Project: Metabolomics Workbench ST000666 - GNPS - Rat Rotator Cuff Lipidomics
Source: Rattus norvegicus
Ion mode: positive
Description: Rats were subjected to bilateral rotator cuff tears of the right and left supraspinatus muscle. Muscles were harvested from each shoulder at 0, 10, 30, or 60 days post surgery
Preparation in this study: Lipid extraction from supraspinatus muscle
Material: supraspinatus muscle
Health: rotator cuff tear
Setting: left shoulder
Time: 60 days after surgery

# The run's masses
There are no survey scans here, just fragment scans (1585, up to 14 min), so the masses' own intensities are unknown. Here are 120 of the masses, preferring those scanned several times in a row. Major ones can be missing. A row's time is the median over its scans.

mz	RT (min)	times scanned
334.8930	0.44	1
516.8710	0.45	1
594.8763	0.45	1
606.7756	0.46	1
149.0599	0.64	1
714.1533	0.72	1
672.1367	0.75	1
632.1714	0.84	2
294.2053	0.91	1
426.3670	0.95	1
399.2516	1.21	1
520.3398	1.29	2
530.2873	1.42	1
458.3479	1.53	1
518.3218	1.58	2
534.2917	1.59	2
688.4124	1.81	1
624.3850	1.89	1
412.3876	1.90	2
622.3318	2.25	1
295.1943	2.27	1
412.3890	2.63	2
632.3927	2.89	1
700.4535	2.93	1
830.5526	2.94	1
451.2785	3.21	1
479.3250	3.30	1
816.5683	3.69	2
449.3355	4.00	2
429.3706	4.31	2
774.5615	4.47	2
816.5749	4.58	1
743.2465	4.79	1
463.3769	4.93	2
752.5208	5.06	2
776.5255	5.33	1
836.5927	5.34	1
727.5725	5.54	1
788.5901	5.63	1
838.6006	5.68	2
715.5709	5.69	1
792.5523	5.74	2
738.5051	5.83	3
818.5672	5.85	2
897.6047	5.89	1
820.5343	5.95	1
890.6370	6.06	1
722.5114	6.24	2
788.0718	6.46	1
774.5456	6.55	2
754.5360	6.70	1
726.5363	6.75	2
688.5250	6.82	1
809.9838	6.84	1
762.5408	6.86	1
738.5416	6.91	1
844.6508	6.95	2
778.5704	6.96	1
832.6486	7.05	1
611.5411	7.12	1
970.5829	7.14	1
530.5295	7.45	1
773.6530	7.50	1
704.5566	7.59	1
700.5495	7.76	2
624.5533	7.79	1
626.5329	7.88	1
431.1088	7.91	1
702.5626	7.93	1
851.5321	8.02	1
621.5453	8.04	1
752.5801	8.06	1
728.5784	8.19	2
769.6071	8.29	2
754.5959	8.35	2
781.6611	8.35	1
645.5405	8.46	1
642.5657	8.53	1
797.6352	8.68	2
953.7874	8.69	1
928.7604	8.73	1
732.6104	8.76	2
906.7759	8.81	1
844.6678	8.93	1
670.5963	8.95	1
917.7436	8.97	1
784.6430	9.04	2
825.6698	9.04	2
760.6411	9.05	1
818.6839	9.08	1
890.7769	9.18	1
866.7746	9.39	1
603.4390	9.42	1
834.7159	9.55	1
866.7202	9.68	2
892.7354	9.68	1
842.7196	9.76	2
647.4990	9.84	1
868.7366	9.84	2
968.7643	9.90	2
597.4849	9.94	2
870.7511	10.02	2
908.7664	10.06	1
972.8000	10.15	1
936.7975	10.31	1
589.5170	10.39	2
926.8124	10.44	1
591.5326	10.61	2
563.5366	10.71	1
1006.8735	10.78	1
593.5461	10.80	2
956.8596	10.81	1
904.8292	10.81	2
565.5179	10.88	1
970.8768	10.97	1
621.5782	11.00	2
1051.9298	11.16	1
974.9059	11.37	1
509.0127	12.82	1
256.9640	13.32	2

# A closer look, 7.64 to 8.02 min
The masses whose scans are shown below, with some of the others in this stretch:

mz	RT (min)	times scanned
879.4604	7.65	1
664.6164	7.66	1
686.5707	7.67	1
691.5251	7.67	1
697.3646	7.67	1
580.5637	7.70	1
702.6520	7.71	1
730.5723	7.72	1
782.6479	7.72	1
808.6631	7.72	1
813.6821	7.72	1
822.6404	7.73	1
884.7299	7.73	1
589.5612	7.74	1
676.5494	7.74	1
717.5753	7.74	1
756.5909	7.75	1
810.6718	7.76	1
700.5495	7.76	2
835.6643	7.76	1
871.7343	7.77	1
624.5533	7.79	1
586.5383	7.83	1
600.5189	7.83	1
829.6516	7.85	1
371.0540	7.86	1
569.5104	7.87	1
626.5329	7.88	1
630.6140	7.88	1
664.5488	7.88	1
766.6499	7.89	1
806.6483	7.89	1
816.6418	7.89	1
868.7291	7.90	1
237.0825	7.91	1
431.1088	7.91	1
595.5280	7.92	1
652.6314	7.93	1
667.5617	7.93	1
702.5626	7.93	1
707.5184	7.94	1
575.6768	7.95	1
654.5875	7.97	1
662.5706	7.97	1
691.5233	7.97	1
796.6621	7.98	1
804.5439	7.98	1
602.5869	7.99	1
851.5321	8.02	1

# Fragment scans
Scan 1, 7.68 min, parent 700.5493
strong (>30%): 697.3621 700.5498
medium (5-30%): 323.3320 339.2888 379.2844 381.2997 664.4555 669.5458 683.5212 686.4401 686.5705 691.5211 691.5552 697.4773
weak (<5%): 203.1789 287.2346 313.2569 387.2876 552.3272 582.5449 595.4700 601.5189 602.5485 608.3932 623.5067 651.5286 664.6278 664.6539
Ion formula probably C43H74NO6+. A better scan would help confirm this.

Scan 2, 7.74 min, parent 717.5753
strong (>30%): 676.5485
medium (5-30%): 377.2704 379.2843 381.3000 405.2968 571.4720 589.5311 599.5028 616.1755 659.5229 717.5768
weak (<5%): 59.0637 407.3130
Ion formula probably C43H77N2O6+. Another ion of the same compound would help confirm this. Estimated probability 0.61.
Peak formulas, by exact mass:
377.2704 = C23H37O4+
379.2843 = C23H39O4+
381.3000 = C23H41O4+
405.2968 = C20H41N2O6+
659.5229 = C41H71O6+ (loss of C2H6N2)
676.5485 = C41H74NO6+ (loss of C2H3N)
717.5768 = C43H77N2O6+ (precursor)

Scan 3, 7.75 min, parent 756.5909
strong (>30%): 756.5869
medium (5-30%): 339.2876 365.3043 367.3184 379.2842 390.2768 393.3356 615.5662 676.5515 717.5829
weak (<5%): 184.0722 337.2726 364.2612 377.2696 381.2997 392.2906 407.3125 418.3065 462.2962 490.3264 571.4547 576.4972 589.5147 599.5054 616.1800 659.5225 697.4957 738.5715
Ion formula C43H83NO7P+; adduct and structure open. Estimated probability 0.95. Likely class: Glycerophospholipids.
Peak formulas, by exact mass:
184.0722 = C5H15NO4P+
337.2726 = C21H37O3+
339.2876 = C21H39O3+
365.3043 = C23H41O3+
367.3184 = C23H43O3+
377.2696 = C23H37O4+
379.2842 = C23H39O4+
381.2997 = C23H41O4+
392.2906 = C20H43NO4P+
393.3356 = C25H45O3+
418.3065 = C22H45NO4P+
462.2962 = C23H45NO6P+
490.3264 = C25H49NO6P+
576.4972 = C36H66NO4+ (loss of C7H17O3P)
717.5829 = C41H82O7P+ (loss of C2HN)
756.5869 = C43H83NO7P+ (precursor)

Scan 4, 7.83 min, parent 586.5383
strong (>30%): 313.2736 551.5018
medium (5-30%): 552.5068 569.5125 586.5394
The fragments point to diacylglycerol: DG 16:0_16:0, C35H68O5, [M+NH4]+.
Peak formulas, by exact mass:
313.2736 = C19H37O3+
551.5018 = C35H67O4+ (loss of H2O + NH3)
569.5125 = C35H69O5+ (loss of NH3)
586.5394 = C35H72NO5+ (precursor)

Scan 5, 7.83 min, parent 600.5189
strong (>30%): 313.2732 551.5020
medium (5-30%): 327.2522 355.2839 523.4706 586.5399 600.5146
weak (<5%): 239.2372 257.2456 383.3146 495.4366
Ion formula C35H70NO6+; adduct and structure open. Estimated probability 0.97. Likely class: Glycerolipids.
Peak formulas, by exact mass:
313.2732 = C19H37O3+
327.2522 = C19H35O4+
355.2839 = C21H39O4+
523.4706 = C33H63O4+ (loss of C2H7NO2)
600.5146 = C35H70NO6+ (precursor)

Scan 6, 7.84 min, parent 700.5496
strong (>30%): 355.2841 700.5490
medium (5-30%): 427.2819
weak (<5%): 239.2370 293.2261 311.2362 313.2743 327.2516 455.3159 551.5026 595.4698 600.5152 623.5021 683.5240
C43H74NO6+; most likely C43H70O6 as [M+NH4]+. No structure assigned. Estimated probability 0.91. Likely class: Glycerolipids.
Peak formulas, by exact mass:
239.2370 = C16H31O+
293.2261 = C22H29+
311.2362 = C22H31O+
313.2743 = C19H37O3+
355.2841 = C21H39O4+
427.2819 = C27H39O4+
551.5026 = C35H67O4+ (loss of C8H7NO2)
600.5152 = C42H66NO+
623.5021 = C41H67O4+ (loss of C2H7NO2)
683.5240 = C43H71O6+ (loss of NH3)
700.5490 = C43H74NO6+ (precursor)

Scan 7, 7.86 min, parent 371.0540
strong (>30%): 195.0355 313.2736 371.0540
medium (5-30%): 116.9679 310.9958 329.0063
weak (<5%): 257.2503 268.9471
Reads as metal adduct ion. A better scan would help confirm this. Estimated probability 0.74.

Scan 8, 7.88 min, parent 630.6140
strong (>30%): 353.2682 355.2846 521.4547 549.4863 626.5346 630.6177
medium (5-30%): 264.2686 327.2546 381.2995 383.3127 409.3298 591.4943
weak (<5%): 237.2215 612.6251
Ion formula probably C42H80NO2+. A better scan would help confirm this. Much of the strong signal is not assigned to this ion.

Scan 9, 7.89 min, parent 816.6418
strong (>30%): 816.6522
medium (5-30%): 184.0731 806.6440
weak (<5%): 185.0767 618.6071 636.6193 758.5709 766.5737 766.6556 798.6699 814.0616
Level 3: PC 38:1 | C46H90NO8P | [M+H]+. Sum composition; the individual chains are not resolved.
Peak formulas, by exact mass:
184.0731 = C5H15NO4P+
758.5709 = C42H81NO8P+ (loss of C4H10)
816.6522 = C46H91NO8P+ (precursor)

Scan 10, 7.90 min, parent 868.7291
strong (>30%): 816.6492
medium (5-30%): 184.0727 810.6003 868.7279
Ion formula probably C55H98NO6+. A better scan would help confirm this. Much of the strong signal is not assigned to this ion.

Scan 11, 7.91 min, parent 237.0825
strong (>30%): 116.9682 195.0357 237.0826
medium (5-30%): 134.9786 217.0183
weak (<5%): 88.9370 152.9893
Reads as inorganic or metal-containing ion. Estimated probability 0.93.

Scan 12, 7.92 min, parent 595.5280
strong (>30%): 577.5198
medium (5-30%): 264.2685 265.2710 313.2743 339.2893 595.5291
Ion formula probably C37H71O5+.
Peak formulas, by exact mass:
313.2743 = C19H37O3+
339.2893 = C21H39O3+
577.5198 = C37H69O4+ (loss of H2O)
595.5291 = C37H71O5+ (precursor)

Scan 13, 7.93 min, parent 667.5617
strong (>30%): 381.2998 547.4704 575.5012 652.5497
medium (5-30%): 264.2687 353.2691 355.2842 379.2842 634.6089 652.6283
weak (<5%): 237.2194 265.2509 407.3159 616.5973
Ion formula C39H75N2O6+; adduct and structure open. Another ion of the same compound would help confirm this. Estimated probability 0.92.
Peak formulas, by exact mass:
264.2687 = C18H34N+
353.2691 = C21H37O4+
355.2842 = C21H39O4+
379.2842 = C23H39O4+
381.2998 = C23H41O4+

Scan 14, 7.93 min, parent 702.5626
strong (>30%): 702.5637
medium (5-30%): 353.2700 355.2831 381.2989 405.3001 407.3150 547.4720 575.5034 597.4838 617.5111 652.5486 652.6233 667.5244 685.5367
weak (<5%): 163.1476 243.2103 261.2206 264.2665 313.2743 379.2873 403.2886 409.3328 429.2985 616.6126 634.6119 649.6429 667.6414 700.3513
Ion formula probably C43H76NO6+. A better scan would help confirm this. Estimated probability 0.74.
Peak formulas, by exact mass:
243.2103 = C18H27+
261.2206 = C18H29O+
313.2743 = C19H37O3+
353.2700 = C21H37O4+
355.2831 = C21H39O4+
381.2989 = C23H41O4+
405.3001 = C25H41O4+
407.3150 = C25H43O4+
409.3328 = C25H45O4+
429.2985 = C27H41O4+
547.4720 = C35H63O4+ (loss of C8H13NO2)
575.5034 = C37H67O4+ (loss of C6H9NO2)
597.4838 = C39H65O4+ (loss of C4H11NO2)
617.5111 = C39H69O5+ (loss of C4H7NO)
652.5486 = C39H74NO6+ (loss of C4H2)
685.5367 = C43H73O6+ (loss of NH3)
702.5637 = C43H76NO6+ (precursor)

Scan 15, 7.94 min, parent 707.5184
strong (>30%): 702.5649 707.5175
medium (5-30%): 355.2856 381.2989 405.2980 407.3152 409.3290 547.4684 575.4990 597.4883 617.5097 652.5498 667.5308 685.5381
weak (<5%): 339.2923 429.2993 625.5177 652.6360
Ion formula probably C43H72NaO6+. Another ion of the same compound would help confirm this.

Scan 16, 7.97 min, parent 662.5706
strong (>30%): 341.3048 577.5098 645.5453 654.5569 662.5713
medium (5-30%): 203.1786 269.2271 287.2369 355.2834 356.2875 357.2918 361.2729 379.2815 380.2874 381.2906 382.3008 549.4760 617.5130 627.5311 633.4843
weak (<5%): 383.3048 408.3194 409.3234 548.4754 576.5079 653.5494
Ion formula probably C41H76NO5+. Estimated probability 0.87.
Peak formulas, by exact mass:
203.1786 = C15H23+
269.2271 = C20H29+
287.2369 = C20H31O+
341.3048 = C21H41O3+
355.2834 = C21H39O4+
361.2729 = C23H37O3+
577.5098 = C36H67NO4+•
617.5130 = C39H69O5+ (loss of C2H7N)
627.5311 = C41H71O4+ (loss of H2O + NH3)
645.5453 = C41H73O5+ (loss of NH3)
662.5713 = C41H76NO5+ (precursor)

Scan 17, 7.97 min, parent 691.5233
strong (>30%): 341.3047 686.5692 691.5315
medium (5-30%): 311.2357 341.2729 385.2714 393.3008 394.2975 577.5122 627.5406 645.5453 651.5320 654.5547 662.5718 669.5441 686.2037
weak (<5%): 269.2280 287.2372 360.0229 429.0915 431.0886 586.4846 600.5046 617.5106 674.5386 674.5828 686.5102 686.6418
Ion formula C43H72NaO5+; adduct and structure open. Another ion of the same compound would help confirm this.

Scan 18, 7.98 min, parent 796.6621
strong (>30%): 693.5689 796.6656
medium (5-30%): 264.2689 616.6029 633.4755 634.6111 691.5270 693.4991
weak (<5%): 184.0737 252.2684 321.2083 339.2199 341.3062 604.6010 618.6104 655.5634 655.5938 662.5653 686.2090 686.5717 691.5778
Tentatively the lipid HexCer 41:2;O2 (C47H89NO8, [M+H]+). Estimated probability 0.57.
Peak formulas, by exact mass:
252.2684 = C17H34N+
264.2689 = C18H34N+
341.3062 = C21H41O3+
604.6010 = C40H78NO2+ (loss of C7H12O6)
616.6029 = C41H78NO2+ (loss of C6H12O6)
634.6111 = C41H80NO3+ (loss of C6H10O5)
693.5689 = C42H77O7+ (loss of C5H13NO)
796.6656 = C47H90NO8+ (precursor)

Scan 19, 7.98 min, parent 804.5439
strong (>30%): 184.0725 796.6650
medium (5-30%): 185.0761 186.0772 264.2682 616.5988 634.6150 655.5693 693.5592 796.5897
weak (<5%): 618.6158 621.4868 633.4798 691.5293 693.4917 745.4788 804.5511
Ion formula probably C44H80NNaO8P+. A better scan would help confirm this.

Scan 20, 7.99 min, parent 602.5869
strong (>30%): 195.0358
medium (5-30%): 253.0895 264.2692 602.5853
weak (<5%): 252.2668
Ion formula C40H76NO2+; adduct and structure open. A better scan would help confirm this. Much of the strong signal is not assigned to this ion.

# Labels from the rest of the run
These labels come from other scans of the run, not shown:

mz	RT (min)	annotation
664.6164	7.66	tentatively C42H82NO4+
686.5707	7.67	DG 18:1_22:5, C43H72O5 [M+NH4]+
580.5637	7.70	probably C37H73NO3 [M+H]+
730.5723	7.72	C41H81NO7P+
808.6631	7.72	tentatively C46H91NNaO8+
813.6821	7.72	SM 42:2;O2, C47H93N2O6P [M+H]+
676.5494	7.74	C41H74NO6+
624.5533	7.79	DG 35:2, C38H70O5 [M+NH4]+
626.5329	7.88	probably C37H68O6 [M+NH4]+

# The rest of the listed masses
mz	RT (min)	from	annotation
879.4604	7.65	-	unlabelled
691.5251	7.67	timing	probably [M+Na]+ of the molecule that gives 686.5707 (DG 18:1_22:5)
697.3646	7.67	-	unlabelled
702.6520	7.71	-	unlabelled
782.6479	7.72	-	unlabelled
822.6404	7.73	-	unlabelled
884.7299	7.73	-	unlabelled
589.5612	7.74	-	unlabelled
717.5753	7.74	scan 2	tentatively C43H77N2O6+
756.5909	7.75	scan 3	C43H83NO7P+
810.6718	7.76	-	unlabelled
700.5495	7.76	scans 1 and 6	probably C43H70O6 [M+NH4]+
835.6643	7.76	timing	probably [M+Na]+ of the molecule that gives 813.6821 (SM 42:2;O2)
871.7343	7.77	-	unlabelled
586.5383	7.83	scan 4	DG 16:0_16:0, C35H68O5 [M+NH4]+
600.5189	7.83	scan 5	C35H70NO6+
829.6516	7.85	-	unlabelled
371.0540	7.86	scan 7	probably a metal adduct ion
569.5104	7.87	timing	probably [M+H]+ of the molecule that gives 586.5383 (DG 16:0_16:0)
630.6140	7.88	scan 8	tentatively C42H80NO2+ (the spectrum may be mixed)
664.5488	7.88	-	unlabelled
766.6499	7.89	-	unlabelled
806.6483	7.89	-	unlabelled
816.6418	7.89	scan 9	PC 38:1, C46H90NO8P [M+H]+
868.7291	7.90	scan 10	tentatively C55H98NO6+ (the spectrum may be mixed)
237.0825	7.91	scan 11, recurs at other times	probably an inorganic or metal-containing ion (perhaps background, or a peak's tail)
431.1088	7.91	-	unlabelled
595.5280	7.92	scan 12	tentatively C37H71O5+
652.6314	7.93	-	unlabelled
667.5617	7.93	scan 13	probably C39H75N2O6+
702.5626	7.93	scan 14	tentatively C43H76NO6+
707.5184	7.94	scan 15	tentatively C43H72NaO6+
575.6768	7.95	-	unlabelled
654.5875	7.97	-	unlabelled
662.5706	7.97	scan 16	tentatively C41H76NO5+
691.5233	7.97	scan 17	probably C43H72NaO5+
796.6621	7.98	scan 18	tentatively HexCer 41:2;O2, C47H89NO8 [M+H]+
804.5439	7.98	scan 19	tentatively C44H80NNaO8P+
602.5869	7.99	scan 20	probably C40H76NO2+ (the spectrum may be mixed)
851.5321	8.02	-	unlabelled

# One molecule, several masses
- At 7.67 min, 2 masses probably come from one molecule, DG 18:1_22:5 (C43H72O5): 686.5707 [M+NH4]+ and 691.5251 [M+Na]+.
- At 7.72 min, 2 masses probably come from one molecule, SM 42:2;O2 (C47H93N2O6P): 813.6821 [M+H]+ and 835.6643 [M+Na]+.
- At 7.83 min, 2 masses probably come from one molecule, DG 16:0_16:0 (C35H68O5): 586.5383 [M+NH4]+ and 569.5104 [M+H]+.